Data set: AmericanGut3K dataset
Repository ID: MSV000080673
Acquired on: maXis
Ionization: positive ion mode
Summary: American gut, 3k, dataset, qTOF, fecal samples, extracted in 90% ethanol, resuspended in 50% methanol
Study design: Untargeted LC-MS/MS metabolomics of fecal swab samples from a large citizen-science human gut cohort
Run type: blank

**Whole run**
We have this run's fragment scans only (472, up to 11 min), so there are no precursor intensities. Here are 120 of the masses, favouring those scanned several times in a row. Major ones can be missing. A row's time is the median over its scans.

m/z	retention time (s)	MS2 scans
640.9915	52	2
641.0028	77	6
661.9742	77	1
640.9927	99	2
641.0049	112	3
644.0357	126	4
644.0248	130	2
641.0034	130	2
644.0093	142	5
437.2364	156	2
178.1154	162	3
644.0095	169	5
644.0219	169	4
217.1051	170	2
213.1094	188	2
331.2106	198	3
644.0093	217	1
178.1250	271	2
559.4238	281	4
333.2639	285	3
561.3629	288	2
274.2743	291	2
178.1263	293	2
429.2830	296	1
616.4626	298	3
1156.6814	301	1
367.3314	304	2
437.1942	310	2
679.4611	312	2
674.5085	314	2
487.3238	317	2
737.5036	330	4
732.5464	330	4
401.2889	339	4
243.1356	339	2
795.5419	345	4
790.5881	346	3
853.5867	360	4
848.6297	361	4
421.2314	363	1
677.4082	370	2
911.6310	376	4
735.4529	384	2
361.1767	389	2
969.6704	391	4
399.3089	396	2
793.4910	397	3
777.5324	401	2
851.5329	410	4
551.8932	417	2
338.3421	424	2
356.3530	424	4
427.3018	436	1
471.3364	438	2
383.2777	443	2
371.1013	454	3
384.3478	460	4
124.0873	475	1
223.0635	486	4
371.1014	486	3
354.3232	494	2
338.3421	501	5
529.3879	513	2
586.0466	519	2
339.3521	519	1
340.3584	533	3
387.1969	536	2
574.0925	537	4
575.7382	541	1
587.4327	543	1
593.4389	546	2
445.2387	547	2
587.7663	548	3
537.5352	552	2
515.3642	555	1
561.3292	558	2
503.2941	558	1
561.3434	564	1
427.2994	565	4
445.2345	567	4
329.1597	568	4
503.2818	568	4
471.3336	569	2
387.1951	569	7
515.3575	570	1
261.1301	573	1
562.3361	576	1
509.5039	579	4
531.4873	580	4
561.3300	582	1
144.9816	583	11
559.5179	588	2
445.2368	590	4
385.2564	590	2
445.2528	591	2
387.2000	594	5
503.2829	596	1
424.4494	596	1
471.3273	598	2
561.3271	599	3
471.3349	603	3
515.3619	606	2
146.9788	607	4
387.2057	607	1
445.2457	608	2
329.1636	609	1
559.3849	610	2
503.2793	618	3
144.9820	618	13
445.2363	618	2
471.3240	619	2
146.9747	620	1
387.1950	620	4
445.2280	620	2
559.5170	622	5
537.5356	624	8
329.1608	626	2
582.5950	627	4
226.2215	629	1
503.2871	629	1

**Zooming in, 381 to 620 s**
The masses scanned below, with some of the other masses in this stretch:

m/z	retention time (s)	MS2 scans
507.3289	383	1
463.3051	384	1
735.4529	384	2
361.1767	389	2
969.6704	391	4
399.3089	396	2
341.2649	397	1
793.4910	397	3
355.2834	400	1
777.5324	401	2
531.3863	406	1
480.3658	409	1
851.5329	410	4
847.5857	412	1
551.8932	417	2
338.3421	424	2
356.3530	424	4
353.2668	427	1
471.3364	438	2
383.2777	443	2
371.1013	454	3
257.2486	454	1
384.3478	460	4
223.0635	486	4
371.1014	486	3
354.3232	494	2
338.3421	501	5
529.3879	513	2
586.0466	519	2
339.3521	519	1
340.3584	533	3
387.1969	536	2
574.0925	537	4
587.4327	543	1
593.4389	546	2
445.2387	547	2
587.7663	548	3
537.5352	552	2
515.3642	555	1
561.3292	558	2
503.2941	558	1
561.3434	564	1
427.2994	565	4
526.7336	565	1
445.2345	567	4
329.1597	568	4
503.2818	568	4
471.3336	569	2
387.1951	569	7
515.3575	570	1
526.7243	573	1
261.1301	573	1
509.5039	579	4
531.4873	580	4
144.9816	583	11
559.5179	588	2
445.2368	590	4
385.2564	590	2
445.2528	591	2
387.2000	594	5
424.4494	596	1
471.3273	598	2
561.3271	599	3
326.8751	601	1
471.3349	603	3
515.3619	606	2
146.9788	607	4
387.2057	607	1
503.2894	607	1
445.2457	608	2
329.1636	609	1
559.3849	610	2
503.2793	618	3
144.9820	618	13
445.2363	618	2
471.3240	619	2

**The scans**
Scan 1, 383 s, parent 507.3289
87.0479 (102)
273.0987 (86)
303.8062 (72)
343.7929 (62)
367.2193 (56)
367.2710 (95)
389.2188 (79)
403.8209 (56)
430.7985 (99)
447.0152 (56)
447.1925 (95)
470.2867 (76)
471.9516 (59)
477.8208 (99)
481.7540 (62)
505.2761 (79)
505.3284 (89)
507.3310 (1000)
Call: Ion formula C27H48NaO7+; adduct and structure open. A better scan would help confirm this.

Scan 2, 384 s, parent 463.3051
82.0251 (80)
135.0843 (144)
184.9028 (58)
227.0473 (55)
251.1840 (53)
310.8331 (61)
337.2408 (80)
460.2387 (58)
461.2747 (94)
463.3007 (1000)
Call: Best ion formula, uncertain: C25H44NaO6+. Another ion of the same compound would help confirm this.

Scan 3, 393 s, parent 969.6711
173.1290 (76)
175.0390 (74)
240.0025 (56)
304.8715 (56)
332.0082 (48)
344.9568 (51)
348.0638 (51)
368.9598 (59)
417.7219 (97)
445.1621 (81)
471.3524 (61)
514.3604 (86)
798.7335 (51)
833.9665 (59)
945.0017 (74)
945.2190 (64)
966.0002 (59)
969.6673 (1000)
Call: Ion formula C48H98NaO17+; adduct and structure open. Another ion of the same compound would help confirm this.

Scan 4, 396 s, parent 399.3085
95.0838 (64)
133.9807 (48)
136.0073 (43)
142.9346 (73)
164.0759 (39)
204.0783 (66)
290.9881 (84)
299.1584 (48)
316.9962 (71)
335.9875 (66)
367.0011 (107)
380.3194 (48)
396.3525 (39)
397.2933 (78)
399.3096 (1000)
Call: Best ion formula, uncertain: C21H44NaO5+. Another ion of the same compound would help confirm this.

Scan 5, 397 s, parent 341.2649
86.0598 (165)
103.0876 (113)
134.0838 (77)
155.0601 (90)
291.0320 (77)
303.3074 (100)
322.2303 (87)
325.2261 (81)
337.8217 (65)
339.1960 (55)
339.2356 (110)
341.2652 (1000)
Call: Best ion formula, uncertain: C18H38NaO4+. Another ion of the same compound would help confirm this.

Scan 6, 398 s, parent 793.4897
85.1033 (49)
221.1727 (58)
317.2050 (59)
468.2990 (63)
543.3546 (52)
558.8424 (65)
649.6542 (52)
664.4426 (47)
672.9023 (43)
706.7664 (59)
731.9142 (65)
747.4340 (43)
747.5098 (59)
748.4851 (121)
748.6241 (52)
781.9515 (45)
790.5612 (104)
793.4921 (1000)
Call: Best ion formula, uncertain: C38H74NaO15+. Another ion of the same compound would help confirm this.

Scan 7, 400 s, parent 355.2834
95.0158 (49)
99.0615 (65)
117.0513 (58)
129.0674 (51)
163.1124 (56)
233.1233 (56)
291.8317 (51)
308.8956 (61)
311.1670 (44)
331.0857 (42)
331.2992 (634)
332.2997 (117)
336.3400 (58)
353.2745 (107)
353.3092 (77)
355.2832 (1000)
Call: Ion formula C21H39O4+; adduct and structure open. A better scan would help confirm this.

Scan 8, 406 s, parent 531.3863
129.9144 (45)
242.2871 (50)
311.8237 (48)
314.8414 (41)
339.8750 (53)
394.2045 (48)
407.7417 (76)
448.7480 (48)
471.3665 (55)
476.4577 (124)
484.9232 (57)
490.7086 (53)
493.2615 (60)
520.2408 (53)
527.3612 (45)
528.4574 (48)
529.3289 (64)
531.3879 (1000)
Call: Best ion formula, uncertain: C27H56NaO8+. Another ion of the same compound would help confirm this.

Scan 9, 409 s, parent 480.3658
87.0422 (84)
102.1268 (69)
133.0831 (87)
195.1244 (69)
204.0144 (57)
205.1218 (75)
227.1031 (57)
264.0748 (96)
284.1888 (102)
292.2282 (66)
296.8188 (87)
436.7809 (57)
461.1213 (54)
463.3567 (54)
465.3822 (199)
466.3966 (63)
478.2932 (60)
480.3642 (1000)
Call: Best ion formula, uncertain: C26H51NNaO5+. Another ion of the same compound would help confirm this.

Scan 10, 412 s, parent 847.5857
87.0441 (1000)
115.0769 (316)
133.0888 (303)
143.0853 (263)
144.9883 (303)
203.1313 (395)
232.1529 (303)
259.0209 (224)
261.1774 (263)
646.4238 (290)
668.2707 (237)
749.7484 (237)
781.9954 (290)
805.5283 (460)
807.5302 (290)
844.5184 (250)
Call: Best ion formula, uncertain: C42H85O16+. The selected precursor is its M+2 isotope peak.

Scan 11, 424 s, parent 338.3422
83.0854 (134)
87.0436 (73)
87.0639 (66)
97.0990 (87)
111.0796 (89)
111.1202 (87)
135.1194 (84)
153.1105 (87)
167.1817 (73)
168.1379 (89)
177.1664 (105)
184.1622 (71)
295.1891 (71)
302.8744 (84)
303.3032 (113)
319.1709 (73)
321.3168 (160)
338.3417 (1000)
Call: Best ion formula, uncertain: C22H44NO+.

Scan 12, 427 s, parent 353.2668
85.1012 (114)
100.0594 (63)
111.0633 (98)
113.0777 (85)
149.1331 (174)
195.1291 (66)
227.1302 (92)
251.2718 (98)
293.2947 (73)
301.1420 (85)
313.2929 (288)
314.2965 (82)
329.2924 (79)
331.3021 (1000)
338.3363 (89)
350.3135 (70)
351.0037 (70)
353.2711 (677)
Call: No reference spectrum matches. No formula scored well. Fragments with one fitting formula: 149.1331 C11H17+, 85.1012 C6H13+.

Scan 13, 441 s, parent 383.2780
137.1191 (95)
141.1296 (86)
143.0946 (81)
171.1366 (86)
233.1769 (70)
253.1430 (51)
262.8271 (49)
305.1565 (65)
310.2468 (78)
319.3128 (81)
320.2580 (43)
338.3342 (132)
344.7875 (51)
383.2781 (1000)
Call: Best ion formula, uncertain: C22H39O5+. A better scan would help confirm this.

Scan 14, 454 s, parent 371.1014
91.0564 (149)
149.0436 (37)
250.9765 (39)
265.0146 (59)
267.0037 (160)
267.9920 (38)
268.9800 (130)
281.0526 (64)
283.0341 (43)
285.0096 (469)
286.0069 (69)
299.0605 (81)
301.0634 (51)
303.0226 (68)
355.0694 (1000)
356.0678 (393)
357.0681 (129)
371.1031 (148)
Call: Reads as siloxane background ion. Estimated probability 0.95.

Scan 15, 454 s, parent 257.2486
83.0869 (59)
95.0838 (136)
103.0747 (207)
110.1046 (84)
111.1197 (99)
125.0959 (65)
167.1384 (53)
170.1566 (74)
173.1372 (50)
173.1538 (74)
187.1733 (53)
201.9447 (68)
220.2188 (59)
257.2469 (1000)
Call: Ion formula C16H33O2+; adduct and structure open. A better scan would help confirm this.

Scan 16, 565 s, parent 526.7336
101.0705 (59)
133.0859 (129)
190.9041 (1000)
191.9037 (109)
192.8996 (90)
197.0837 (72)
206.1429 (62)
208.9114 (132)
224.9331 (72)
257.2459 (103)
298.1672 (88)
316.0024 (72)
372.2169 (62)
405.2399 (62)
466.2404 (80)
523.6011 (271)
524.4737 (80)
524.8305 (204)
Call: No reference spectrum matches. No formula scored well. Fragments with one fitting formula: 133.0859 C6H13O3+, 101.0705 C4H9N2O+.

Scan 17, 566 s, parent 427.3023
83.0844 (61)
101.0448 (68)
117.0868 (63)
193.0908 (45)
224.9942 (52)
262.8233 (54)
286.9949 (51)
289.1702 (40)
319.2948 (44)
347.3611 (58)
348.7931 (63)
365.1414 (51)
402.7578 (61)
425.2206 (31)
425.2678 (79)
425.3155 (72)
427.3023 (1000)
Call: Best ion formula, uncertain: C22H44NaO6+. A better scan would help confirm this.

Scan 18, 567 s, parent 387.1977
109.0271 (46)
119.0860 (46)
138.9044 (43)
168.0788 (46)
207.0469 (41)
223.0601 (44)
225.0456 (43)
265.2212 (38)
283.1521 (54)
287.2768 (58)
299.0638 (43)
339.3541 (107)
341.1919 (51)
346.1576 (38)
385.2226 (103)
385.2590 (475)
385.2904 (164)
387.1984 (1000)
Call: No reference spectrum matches. No formula scored well. Losses from the precursor: CH2O2 to 341.1919. Fragments with one fitting formula: 119.0860 C9H11+.

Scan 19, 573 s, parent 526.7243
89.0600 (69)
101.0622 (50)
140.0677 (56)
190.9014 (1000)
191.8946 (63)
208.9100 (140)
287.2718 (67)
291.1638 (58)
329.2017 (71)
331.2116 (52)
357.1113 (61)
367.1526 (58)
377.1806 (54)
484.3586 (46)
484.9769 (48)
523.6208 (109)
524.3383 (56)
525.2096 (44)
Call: Reads as inorganic or metal-containing ion. A better scan would help confirm this. Estimated probability 0.67.

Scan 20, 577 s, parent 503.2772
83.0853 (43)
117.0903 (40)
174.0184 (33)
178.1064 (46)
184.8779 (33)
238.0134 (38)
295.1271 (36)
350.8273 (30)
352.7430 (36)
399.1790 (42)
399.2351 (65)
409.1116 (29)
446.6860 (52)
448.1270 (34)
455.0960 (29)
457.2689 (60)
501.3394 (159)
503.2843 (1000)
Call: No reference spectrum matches. No formula scored well. Losses from the precursor: CH2O2 to 457.2689. Fragments with one fitting formula: 83.0853 C6H11+.

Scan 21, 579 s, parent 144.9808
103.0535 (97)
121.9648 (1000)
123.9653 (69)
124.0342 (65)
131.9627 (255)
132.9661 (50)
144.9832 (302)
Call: Reads as inorganic or metal-containing ion. Estimated probability 0.80.

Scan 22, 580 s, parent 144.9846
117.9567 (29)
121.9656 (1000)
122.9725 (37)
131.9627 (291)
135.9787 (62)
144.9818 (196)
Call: Reads as inorganic or metal-containing ion. A better scan would help confirm this. Estimated probability 0.50.

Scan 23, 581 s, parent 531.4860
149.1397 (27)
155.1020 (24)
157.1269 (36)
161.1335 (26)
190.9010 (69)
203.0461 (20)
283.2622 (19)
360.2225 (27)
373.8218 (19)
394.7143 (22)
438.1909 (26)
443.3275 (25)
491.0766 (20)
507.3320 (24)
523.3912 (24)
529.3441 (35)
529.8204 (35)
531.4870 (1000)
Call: Ion formula C32H64N2NaO2+; adduct and structure open. Another ion of the same compound would help confirm this.

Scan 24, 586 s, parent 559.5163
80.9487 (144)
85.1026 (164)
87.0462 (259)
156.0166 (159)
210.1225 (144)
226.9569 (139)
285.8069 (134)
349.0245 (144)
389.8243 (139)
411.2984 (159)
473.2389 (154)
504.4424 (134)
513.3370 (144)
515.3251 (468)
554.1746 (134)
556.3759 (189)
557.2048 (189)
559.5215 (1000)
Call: Ion formula C34H68N2NaO2+; adduct and structure open. Another ion of the same compound would help confirm this.

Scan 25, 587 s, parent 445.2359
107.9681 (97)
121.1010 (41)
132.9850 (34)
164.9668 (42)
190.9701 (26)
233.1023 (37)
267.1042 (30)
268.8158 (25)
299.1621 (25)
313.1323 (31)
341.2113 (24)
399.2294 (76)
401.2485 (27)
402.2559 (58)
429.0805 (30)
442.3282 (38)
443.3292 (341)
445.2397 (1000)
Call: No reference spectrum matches. No formula scored well. Losses from the precursor: CH2O2 to 399.2294. Fragments with one fitting formula: 121.1010 C9H13+.

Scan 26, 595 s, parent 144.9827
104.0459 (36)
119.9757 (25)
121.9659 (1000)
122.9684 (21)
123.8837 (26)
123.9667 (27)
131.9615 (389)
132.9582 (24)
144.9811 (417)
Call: Reads as inorganic or metal-containing ion. Estimated probability 0.80.

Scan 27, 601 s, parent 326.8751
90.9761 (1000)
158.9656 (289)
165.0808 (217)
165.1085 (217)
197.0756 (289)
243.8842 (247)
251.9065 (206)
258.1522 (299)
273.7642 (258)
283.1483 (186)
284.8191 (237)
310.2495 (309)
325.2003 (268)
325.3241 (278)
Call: Probably not a sample metabolite as such: salt cluster ion, C2H4O4Cl2F3Na3K+. A better scan would help confirm this. Estimated probability 0.91.

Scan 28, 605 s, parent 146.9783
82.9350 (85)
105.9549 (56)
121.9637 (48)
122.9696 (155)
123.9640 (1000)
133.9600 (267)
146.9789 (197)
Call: Reads as inorganic or metal-containing ion. Estimated probability 0.80.

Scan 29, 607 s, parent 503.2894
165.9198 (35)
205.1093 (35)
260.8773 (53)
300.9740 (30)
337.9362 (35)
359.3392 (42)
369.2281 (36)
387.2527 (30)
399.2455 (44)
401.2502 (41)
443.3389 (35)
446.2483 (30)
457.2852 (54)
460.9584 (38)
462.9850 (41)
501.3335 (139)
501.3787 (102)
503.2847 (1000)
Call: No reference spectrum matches. No formula scored well. Losses from the precursor: CH2O2 to 457.2852.

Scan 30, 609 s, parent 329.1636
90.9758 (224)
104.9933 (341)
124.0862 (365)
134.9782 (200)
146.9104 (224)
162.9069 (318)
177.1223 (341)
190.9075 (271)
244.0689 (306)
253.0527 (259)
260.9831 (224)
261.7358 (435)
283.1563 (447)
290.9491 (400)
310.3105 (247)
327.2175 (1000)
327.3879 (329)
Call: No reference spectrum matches. No formula scored well. Losses from the precursor: CH2O2 to 283.1563. Fragments with one fitting formula: 124.0862 C6H10N3+.

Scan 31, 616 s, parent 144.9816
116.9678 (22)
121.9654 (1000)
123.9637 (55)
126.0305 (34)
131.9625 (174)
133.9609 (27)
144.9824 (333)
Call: Reads as inorganic or metal-containing ion. Estimated probability 0.80.

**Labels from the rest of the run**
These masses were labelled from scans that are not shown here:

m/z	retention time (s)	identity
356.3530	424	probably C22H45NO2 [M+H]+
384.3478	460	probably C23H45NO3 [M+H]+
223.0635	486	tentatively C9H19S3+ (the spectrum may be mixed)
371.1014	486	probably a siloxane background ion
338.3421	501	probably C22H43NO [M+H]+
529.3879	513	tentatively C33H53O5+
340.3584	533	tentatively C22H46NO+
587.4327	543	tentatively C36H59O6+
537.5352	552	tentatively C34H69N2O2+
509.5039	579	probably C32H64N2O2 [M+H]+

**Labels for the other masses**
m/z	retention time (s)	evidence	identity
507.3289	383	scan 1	probably C27H48NaO7+
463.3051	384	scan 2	tentatively C25H44NaO6+
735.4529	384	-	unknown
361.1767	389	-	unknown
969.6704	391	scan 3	probably C48H98NaO17+
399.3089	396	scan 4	tentatively C21H44NaO5+
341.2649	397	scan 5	tentatively C18H38NaO4+
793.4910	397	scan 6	tentatively C38H74NaO15+
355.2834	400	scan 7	probably C21H39O4+
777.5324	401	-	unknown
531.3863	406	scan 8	tentatively C27H56NaO8+
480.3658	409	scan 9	tentatively C26H51NNaO5+
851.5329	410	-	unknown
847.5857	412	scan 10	perhaps an isotope peak of C42H85O16+
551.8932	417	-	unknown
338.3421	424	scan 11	tentatively C22H44NO+
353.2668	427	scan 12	unknown
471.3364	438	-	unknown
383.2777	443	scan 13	tentatively C22H39O5+
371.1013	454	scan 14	probably a siloxane background ion
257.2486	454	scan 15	probably C16H33O2+
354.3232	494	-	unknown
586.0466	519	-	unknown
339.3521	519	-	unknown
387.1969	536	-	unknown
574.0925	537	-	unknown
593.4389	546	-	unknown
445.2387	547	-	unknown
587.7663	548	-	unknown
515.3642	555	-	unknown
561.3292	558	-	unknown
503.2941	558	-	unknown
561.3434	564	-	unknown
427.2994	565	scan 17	tentatively C22H44NaO6+
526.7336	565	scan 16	unknown
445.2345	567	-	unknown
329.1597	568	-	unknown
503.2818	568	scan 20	unknown
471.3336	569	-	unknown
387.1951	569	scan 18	unknown
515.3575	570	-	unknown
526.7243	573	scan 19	probably an inorganic or metal-containing ion
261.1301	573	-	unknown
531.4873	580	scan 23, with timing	probably [M+Na]+ of the molecule that gives 509.5039 (C32H64N2O2)
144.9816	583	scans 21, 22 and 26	probably an inorganic or metal-containing ion
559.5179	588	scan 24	probably C34H68N2NaO2+
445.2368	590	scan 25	unknown
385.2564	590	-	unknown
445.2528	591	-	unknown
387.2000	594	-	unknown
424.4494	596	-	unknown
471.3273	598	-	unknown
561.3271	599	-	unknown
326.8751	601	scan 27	probably a salt cluster ion
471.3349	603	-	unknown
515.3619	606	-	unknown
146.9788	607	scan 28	probably an inorganic or metal-containing ion
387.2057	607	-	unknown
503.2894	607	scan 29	unknown
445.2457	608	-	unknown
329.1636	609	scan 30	unknown
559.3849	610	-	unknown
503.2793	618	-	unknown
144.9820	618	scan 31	probably an inorganic or metal-containing ion
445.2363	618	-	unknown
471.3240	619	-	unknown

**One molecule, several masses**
- At 579 s, 2 masses probably come from one molecule, C32H64N2O2: 509.5039 [M+H]+ and 531.4873 [M+Na]+.